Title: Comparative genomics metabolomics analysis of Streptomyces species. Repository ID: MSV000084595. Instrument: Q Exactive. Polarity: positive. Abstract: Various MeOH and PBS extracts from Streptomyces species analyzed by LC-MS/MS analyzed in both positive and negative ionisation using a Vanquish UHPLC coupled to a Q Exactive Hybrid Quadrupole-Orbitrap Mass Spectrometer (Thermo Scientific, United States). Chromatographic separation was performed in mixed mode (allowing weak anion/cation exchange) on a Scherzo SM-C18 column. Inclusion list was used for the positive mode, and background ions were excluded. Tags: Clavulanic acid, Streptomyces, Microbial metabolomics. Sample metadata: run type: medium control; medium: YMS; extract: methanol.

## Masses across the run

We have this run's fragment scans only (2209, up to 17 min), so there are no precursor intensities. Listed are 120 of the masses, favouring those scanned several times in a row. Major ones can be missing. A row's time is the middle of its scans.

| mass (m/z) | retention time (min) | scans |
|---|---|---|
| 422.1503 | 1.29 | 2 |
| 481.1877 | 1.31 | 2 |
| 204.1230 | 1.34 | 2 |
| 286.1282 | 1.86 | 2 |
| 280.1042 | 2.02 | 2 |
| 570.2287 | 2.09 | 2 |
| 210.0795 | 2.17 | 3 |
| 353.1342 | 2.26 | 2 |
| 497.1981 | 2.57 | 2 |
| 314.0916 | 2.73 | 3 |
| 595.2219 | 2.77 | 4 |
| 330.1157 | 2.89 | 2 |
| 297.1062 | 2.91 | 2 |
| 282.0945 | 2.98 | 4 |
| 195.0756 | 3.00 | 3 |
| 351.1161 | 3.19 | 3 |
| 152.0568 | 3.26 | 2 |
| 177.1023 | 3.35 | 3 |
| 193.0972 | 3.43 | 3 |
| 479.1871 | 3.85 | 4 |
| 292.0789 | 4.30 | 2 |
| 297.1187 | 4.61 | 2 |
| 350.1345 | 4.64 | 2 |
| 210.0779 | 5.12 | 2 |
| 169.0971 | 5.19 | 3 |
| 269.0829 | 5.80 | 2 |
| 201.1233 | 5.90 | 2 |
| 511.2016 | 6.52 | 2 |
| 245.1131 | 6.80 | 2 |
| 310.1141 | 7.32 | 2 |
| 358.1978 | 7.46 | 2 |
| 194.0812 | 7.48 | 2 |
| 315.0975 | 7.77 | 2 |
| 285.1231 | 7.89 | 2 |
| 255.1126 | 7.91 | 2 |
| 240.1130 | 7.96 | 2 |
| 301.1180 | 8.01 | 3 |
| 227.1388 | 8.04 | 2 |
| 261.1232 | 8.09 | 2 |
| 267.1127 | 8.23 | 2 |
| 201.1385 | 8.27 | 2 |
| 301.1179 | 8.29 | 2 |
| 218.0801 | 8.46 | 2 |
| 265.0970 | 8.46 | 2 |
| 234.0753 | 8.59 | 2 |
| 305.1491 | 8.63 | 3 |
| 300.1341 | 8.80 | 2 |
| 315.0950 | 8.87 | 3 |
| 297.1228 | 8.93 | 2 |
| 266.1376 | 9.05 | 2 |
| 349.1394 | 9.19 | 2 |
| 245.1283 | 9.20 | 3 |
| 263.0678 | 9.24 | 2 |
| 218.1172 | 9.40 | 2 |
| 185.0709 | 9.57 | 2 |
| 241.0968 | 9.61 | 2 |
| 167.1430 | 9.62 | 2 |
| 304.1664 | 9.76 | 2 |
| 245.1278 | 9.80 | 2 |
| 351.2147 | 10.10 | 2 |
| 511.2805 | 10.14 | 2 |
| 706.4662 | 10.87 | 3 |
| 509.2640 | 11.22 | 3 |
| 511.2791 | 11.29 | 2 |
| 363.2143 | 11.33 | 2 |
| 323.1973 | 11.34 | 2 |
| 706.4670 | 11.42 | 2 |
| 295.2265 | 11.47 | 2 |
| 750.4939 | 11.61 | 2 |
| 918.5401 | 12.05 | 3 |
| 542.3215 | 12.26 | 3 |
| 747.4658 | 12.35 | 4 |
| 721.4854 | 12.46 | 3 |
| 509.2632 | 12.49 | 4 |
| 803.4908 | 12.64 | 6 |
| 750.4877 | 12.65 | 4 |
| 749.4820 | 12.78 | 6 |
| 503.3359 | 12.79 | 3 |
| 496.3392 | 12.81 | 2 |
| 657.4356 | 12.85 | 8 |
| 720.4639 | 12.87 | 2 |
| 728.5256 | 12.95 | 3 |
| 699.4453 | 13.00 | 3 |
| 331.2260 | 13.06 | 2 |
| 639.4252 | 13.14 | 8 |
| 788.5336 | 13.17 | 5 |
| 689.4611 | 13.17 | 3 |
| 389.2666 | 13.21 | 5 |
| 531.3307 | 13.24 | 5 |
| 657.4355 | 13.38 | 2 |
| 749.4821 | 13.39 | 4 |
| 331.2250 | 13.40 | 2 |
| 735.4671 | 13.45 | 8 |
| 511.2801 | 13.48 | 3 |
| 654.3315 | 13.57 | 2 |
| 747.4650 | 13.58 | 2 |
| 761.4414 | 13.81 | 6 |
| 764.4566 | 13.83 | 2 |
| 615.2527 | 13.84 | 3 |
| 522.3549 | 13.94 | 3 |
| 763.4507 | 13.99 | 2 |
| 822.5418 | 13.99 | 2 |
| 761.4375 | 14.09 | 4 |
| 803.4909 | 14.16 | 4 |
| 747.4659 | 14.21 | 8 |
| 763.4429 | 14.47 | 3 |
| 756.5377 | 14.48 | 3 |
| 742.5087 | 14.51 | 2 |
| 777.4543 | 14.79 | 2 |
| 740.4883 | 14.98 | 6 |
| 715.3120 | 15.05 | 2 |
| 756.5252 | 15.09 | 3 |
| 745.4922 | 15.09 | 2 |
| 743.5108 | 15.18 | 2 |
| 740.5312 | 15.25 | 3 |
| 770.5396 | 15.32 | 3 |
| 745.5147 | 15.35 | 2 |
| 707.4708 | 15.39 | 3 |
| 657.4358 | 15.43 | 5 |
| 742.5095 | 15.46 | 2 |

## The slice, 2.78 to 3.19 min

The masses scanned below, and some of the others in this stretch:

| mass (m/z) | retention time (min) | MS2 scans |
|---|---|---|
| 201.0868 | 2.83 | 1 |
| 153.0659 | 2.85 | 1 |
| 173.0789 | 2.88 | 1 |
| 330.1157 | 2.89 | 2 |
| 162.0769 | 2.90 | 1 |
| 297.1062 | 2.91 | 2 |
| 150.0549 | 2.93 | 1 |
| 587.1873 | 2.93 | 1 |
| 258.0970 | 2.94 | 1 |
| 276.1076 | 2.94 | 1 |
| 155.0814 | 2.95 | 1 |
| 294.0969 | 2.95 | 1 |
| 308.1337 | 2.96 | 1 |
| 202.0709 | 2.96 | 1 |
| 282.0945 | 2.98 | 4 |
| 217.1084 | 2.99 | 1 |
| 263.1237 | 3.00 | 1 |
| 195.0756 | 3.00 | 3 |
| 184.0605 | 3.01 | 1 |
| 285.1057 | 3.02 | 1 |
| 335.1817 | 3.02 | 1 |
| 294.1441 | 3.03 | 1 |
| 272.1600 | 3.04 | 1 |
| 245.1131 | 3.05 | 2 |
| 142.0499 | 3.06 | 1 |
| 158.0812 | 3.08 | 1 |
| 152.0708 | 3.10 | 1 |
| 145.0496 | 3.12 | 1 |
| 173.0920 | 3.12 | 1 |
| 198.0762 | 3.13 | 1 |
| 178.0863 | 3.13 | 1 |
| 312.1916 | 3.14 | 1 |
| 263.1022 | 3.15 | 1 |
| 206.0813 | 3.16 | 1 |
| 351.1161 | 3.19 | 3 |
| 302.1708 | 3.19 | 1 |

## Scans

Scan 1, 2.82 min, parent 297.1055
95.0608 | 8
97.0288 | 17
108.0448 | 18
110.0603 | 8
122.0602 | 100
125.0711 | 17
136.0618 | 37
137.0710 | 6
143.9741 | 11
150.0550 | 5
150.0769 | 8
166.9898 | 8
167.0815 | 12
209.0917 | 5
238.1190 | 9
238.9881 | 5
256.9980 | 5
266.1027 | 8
Small ions: 136.0618 C5H6N5+, 125.0711 C6H9N2O+, 122.0602 C7H8NO+, 108.0448 C6H6NO+, 97.0288 C5H5O2+. No confident formula. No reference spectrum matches.

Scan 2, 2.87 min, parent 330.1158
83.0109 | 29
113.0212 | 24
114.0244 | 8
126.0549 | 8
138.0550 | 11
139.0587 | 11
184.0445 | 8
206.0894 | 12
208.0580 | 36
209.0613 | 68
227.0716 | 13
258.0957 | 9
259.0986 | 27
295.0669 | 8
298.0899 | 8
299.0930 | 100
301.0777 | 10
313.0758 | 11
Assigned ions: 298.0899 C11H17NNaO7+, 258.0957 C9H17NNaO6+, 208.0580 C8H11NNaO4+, 138.0550 C7H8NO2+, 113.0212 C3H6NaO3+, 83.0109 C2H4NaO2+. Likely formula C12H21NO8 ([M+Na]+, ion C12H21NNaO8+).

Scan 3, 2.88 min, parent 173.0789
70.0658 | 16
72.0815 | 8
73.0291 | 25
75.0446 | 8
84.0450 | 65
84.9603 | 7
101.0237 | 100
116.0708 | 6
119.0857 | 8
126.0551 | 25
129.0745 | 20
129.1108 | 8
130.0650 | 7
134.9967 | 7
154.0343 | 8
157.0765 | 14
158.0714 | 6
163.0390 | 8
Small ions: 126.0551 C6H8NO2+, 116.0708 C5H10NO2+, 101.0237 C4H5O3+, 75.0446 C3H7O2+. No confident formula. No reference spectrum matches.

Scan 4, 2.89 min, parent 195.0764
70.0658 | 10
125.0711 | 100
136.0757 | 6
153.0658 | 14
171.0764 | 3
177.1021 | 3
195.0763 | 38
Fragments: 153.0658 C7H9N2O2+, 136.0757 C8H10NO+, 125.0711 C6H9N2O+, 70.0658 C4H8N+. Ion formula C9H11N2O3+; adduct and structure open. Confidence 1.00.

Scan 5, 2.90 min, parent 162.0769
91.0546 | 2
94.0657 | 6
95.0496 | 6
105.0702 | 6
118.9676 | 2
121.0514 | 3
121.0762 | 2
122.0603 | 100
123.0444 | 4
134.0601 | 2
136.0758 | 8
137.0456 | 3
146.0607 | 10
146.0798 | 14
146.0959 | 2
Small ions: 95.0496 C6H7O+, 94.0657 C6H8N+. No confident formula. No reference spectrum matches.

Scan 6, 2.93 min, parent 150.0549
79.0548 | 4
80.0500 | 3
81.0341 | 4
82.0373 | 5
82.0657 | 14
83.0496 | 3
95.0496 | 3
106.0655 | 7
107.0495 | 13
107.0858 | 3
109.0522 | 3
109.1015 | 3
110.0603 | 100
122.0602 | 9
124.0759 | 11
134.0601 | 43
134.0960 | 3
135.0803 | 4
Fragment formulas: 122.0602 C7H8NO+, 107.0495 C7H7O+, 106.0655 C7H8N+. Ion formula C8H8NO2+; adduct and structure open. Confidence 1.00.

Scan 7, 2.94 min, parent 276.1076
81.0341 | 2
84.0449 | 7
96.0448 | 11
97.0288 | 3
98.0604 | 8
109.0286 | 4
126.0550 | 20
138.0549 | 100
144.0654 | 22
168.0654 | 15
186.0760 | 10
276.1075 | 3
Losses from the precursor: C5H8O4 to 144.0654, C6H12O6 to 96.0448. Likely N-Acetylmuramic Acid, CC(=O)NC1C(O)OC(CO)C(O)C1OC(C)C(=O)O (C11H19NO8, [M+H-H2O]+). Confidence 0.77.
Chance of each structure:
  N-Acetylmuramic Acid, CC(=O)NC1C(O)OC(CO)C(O)C1OC(C)C(=O)O as [M+H-H2O]+ (0.77)
  CC(O)=NC1C2OCC(O2)C(O)C1OC(C)C(=O)O as [M+H]+ (0.13)
  something else (0.10)

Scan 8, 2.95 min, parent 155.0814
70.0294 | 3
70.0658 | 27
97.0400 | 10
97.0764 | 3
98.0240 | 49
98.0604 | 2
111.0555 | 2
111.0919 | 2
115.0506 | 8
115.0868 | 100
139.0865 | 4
Assigned ions: 98.0240 C4H4NO2+, 97.0400 C4H5N2O+, 70.0658 C4H8N+. Ion formula C7H11N2O2+; adduct and structure open. Confidence 0.98.

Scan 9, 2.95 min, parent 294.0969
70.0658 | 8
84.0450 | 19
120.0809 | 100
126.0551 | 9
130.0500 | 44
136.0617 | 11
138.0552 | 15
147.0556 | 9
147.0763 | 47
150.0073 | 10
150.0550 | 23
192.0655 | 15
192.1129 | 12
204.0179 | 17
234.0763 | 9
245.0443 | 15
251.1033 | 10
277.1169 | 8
Best ion formula, uncertain: C14H16NO6+. Confidence 0.54.

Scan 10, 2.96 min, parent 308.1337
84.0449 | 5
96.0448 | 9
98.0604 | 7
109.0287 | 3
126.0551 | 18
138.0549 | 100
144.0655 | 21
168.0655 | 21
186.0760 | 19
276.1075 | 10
Elutes with scan 2, and together they fit one molecule, C12H21NO8, as [M+Na]+ there and [M+H]+ here. The ion is then C12H22NO8+.
Chance of each structure for C12H21NO8 [M+H]+:
  COC1OC(CO)C(O)C(OC(C)C(=O)O)C1NC(C)=O (0.47)
  something else (0.53)

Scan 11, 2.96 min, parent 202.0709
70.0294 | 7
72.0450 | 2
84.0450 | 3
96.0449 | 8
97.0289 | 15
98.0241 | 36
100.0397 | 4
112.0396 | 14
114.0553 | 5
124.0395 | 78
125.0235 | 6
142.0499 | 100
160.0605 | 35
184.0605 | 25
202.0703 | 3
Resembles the [M+H]+ spectrum of 3-hydroxybutyroyl homoserine (CC(O)CC(=O)NC(CCO)C(=O)O, m/z 206.1023); the precursor differs by -H4. 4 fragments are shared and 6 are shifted. So [M+H]+ of C8H11NO5. Suggests four fewer hydrogens (two more double bonds or rings). The scaffold is a hypothesis.

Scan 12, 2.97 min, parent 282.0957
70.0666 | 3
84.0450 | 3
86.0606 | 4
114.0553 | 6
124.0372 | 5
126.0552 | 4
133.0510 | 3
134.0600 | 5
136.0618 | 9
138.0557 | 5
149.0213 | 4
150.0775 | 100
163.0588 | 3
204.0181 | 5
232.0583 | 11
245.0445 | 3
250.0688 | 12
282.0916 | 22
Small ions: 150.0775 C6H8N5+, 136.0618 C5H6N5+, 114.0553 C5H8NO2+. No confident formula. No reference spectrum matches.

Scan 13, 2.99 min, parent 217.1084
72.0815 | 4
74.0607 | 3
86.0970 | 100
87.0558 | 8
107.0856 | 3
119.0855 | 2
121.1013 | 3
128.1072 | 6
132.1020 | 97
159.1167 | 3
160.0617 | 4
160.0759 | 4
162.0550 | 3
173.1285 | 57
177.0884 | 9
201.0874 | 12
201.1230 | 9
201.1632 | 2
Small ions: 87.0558 C3H7N2O+, 86.0970 C5H12N+. No confident formula. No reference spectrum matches.

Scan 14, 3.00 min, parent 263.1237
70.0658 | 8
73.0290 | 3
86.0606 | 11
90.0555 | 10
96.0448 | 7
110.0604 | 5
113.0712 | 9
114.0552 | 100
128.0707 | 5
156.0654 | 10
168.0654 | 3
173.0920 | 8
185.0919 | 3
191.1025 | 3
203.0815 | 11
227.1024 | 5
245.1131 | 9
Peaks explained: 156.0654 C7H10NO3+, 114.0552 C5H8NO2+, 86.0606 C4H8NO+. Ion formula C10H19N2O6+; adduct and structure open. Confidence 1.00.

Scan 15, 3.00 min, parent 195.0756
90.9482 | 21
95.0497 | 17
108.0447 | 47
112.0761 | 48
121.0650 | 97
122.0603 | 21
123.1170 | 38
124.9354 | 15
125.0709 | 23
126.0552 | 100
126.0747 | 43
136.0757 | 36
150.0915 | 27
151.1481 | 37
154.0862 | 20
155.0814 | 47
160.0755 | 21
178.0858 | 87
Best ion formula, uncertain: C9H11N2O3+. A better scan would help confirm this. Confidence 0.83.
Chance of each structure for C9H12N2O4 [M+H-H2O]+:
  O=C(O)CC1NC(=O)C2CCCN2C1=O (0.33)
  something else (0.67)

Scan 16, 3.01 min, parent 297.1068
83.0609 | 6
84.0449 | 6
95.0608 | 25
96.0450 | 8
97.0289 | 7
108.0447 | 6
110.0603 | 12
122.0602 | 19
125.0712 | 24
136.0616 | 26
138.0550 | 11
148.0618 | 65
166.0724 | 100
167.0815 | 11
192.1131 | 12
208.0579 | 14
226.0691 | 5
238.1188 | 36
Small ions: 166.0724 C6H8N5O+, 148.0618 C6H6N5+, 136.0616 C5H6N5+, 125.0712 C6H9N2O+, 95.0608 C5H7N2+. No confident formula. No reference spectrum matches.

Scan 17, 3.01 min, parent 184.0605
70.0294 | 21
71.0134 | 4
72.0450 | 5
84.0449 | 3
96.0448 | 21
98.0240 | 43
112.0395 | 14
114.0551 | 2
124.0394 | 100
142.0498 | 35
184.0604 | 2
Comes out with scan 11, and together they fit one molecule, C8H11NO5, as [M+H]+ there and [M+H-H2O]+ here. So this ion is probably C8H10NO4+.

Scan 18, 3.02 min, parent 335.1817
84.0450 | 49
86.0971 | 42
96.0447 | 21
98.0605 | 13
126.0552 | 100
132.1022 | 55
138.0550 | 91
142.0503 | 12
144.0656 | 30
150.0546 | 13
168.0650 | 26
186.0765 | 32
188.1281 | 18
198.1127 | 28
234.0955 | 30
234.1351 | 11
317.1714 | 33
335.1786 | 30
Losses from the precursor: H2O to 317.1714, C8H13NO5 to 132.1022. Small ions: 144.0656 C6H10NO3+, 132.1022 C6H14NO2+, 126.0552 C6H8NO2+, 98.0605 C5H8NO+, 96.0447 C5H6NO+. No confident formula. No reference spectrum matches.

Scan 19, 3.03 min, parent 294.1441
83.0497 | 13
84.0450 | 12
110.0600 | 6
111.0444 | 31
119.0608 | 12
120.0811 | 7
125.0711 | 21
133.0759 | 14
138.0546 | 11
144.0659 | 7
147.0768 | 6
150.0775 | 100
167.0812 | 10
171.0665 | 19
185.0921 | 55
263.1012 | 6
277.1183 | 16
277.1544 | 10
Losses from the precursor: NH3 to 277.1183. Best ion formula, uncertain: C14H20N3O4+. A better scan would help confirm this. Confidence 0.88.

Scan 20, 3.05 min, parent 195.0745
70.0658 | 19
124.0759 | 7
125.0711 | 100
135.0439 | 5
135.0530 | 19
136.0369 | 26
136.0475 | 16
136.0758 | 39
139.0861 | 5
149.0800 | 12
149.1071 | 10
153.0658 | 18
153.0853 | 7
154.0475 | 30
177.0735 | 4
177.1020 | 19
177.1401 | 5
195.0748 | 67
Losses from the precursor: C2H4O2 to 135.0530. Small ions: 153.0658 C7H9N2O2+, 136.0758 C8H10NO+, 125.0711 C6H9N2O+, 124.0759 C7H10NO+. No confident formula. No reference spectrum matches.

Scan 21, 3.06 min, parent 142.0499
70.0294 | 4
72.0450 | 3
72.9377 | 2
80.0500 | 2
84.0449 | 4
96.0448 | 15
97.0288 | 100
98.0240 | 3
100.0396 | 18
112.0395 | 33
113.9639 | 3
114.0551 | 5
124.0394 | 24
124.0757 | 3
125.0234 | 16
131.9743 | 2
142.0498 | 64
Ion formula C6H8NO3+; adduct and structure open. Confidence 0.98.

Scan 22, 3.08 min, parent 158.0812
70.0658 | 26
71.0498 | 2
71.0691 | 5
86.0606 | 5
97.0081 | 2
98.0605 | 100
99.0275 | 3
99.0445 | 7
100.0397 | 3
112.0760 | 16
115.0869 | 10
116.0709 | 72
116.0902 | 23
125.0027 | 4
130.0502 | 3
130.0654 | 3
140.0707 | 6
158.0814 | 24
Ion formula C7H12NO3+; adduct and structure open. Confidence 1.00.
Chance of each structure for C7H11NO3 [M+H]+:
  N-acetylproline, CC(=O)N1CCCC1C(=O)O (0.08)
  1-acetylpyrrolidine-3-carboxylic acid, CC(=O)N1CCC(C(=O)O)C1 (0.05)
  something else (0.87)

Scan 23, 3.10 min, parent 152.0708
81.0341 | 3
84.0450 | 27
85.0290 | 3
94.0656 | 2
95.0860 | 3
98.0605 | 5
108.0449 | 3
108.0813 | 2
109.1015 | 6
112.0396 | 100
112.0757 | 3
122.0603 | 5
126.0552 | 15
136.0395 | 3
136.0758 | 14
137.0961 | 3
Peaks explained: 126.0552 C6H8NO2+, 112.0396 C5H6NO2+, 84.0450 C4H6NO+. Ion formula C8H10NO2+; adduct and structure open. Confidence 0.99.

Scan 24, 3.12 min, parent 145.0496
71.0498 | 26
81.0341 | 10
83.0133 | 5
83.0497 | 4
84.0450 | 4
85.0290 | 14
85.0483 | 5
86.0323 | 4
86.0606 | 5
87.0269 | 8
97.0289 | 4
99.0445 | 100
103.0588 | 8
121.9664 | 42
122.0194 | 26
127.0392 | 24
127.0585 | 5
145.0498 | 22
Peaks explained: 127.0392 C6H7O3+, 99.0445 C5H7O2+, 71.0498 C4H7O+. Ion formula C6H9O4+; adduct and structure open. Confidence 1.00.

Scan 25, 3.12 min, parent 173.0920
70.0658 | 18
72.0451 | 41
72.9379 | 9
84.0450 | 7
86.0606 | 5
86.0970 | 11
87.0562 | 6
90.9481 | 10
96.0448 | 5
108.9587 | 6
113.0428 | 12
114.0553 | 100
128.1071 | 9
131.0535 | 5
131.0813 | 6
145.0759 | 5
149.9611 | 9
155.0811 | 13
Peaks explained: 114.0553 C5H8NO2+, 72.0451 C3H6NO+, 70.0658 C4H8N+. Likely formula C7H12N2O3 ([M+H]+, ion C7H13N2O3+). Confidence 0.96.

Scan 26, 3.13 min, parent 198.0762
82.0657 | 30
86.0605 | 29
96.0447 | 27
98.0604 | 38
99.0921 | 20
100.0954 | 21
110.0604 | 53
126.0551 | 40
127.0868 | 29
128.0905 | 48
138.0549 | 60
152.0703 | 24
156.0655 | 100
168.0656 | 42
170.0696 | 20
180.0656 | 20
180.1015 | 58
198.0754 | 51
Assigned ions: 156.0655 C7H10NO3+, 138.0549 C7H8NO2+, 110.0604 C6H8NO+. Ion formula C9H12NO4+; adduct and structure open. Confidence 1.00.

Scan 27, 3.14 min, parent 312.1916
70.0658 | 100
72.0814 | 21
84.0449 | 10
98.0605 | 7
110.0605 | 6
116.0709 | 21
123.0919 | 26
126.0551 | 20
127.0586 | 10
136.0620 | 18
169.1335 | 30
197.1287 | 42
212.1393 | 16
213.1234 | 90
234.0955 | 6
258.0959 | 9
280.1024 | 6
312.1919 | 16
Val-pro-pro, CC(C)C(N)C(=O)N1CCCC1C(=O)N1CCCC1C(=O)O or a close isomer (C15H25N3O4, [M+H]+). Confidence 0.94. Class: Polypeptides.

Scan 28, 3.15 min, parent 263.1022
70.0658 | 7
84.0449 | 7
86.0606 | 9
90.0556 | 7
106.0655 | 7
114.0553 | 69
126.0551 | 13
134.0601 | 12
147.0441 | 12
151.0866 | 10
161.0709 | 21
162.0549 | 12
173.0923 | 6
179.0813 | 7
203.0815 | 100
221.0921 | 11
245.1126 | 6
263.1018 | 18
Fragment formulas: 203.0815 C11H11N2O2+, 114.0553 C5H8NO2+. Likely formula C13H14N2O4 ([M+H]+, ion C13H15N2O4+). Confidence 0.77.

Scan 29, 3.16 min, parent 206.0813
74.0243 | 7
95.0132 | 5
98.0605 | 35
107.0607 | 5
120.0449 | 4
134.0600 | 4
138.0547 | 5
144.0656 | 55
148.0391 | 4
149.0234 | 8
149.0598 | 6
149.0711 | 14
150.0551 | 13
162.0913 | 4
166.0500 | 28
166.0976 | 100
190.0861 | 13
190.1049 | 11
Best ion formula, uncertain: C11H12NO3+. A better scan would help confirm this.

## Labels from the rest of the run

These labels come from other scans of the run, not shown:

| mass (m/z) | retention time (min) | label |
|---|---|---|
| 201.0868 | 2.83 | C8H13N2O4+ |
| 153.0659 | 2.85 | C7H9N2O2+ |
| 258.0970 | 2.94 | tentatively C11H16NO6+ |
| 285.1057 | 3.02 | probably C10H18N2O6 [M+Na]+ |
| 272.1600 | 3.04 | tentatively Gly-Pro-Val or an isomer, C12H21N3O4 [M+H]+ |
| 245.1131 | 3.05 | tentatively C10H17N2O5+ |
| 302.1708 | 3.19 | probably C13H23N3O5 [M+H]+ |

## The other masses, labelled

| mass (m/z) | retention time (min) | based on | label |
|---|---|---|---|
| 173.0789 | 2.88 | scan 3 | not assigned |
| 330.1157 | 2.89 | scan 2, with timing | probably [M+Na]+ of the molecule that gives 308.1337 (C12H21NO8) |
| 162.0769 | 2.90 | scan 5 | not assigned |
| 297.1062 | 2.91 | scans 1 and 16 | not assigned |
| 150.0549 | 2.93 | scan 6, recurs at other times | C8H8NO2+ (perhaps background, or a peak's tail) |
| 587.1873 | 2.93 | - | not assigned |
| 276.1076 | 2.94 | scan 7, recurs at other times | likely N-Acetylmuramic Acid, C11H19NO8 [M+H-H2O]+ (perhaps background, or a peak's tail) |
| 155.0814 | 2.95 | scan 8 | C7H11N2O2+ |
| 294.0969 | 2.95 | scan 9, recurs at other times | tentatively C14H16NO6+ (perhaps background, or a peak's tail) |
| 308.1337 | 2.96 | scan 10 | probably C12H21NO8 [M+H]+ |
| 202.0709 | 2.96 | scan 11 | probably C8H11NO5 [M+H]+ |
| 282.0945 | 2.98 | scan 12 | not assigned |
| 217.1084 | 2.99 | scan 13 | not assigned |
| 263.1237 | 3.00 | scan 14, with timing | probably [M+H]+ of the molecule that gives 285.1057 (C10H18N2O6) |
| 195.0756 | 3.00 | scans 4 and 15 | C9H11N2O3+ |
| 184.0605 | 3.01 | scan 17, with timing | probably [M+H-H2O]+ of the molecule that gives 202.0709 (C8H11NO5) |
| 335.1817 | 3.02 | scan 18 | not assigned |
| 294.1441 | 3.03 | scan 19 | tentatively C14H20N3O4+ |
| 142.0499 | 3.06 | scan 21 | C6H8NO3+ |
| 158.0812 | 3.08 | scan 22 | C7H12NO3+ |
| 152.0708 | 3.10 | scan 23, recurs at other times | C8H10NO2+ (perhaps background, or a peak's tail) |
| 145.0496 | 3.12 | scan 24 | C6H9O4+ |
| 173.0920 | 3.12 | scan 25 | probably C7H12N2O3 [M+H]+ |
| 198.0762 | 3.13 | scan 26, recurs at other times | C9H12NO4+ (perhaps background, or a peak's tail) |
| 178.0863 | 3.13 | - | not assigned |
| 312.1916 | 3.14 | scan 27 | Val-pro-pro or an isomer, C15H25N3O4 [M+H]+ |
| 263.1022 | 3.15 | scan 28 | probably C13H14N2O4 [M+H]+ |
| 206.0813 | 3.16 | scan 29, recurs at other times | tentatively C11H12NO3+ (perhaps background, or a peak's tail) |
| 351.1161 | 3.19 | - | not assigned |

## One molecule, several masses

- At 2.96 min, 2 masses probably come from one molecule, C12H21NO8: 308.1337 [M+H]+ and 330.1157 [M+Na]+.
- At 2.96 min, 2 masses probably come from one molecule, C8H11NO5: 202.0709 [M+H]+ and 184.0605 [M+H-H2O]+.
- At 3.02 min, 2 masses probably come from one molecule, C10H18N2O6: 285.1057 [M+Na]+ and 263.1237 [M+H]+.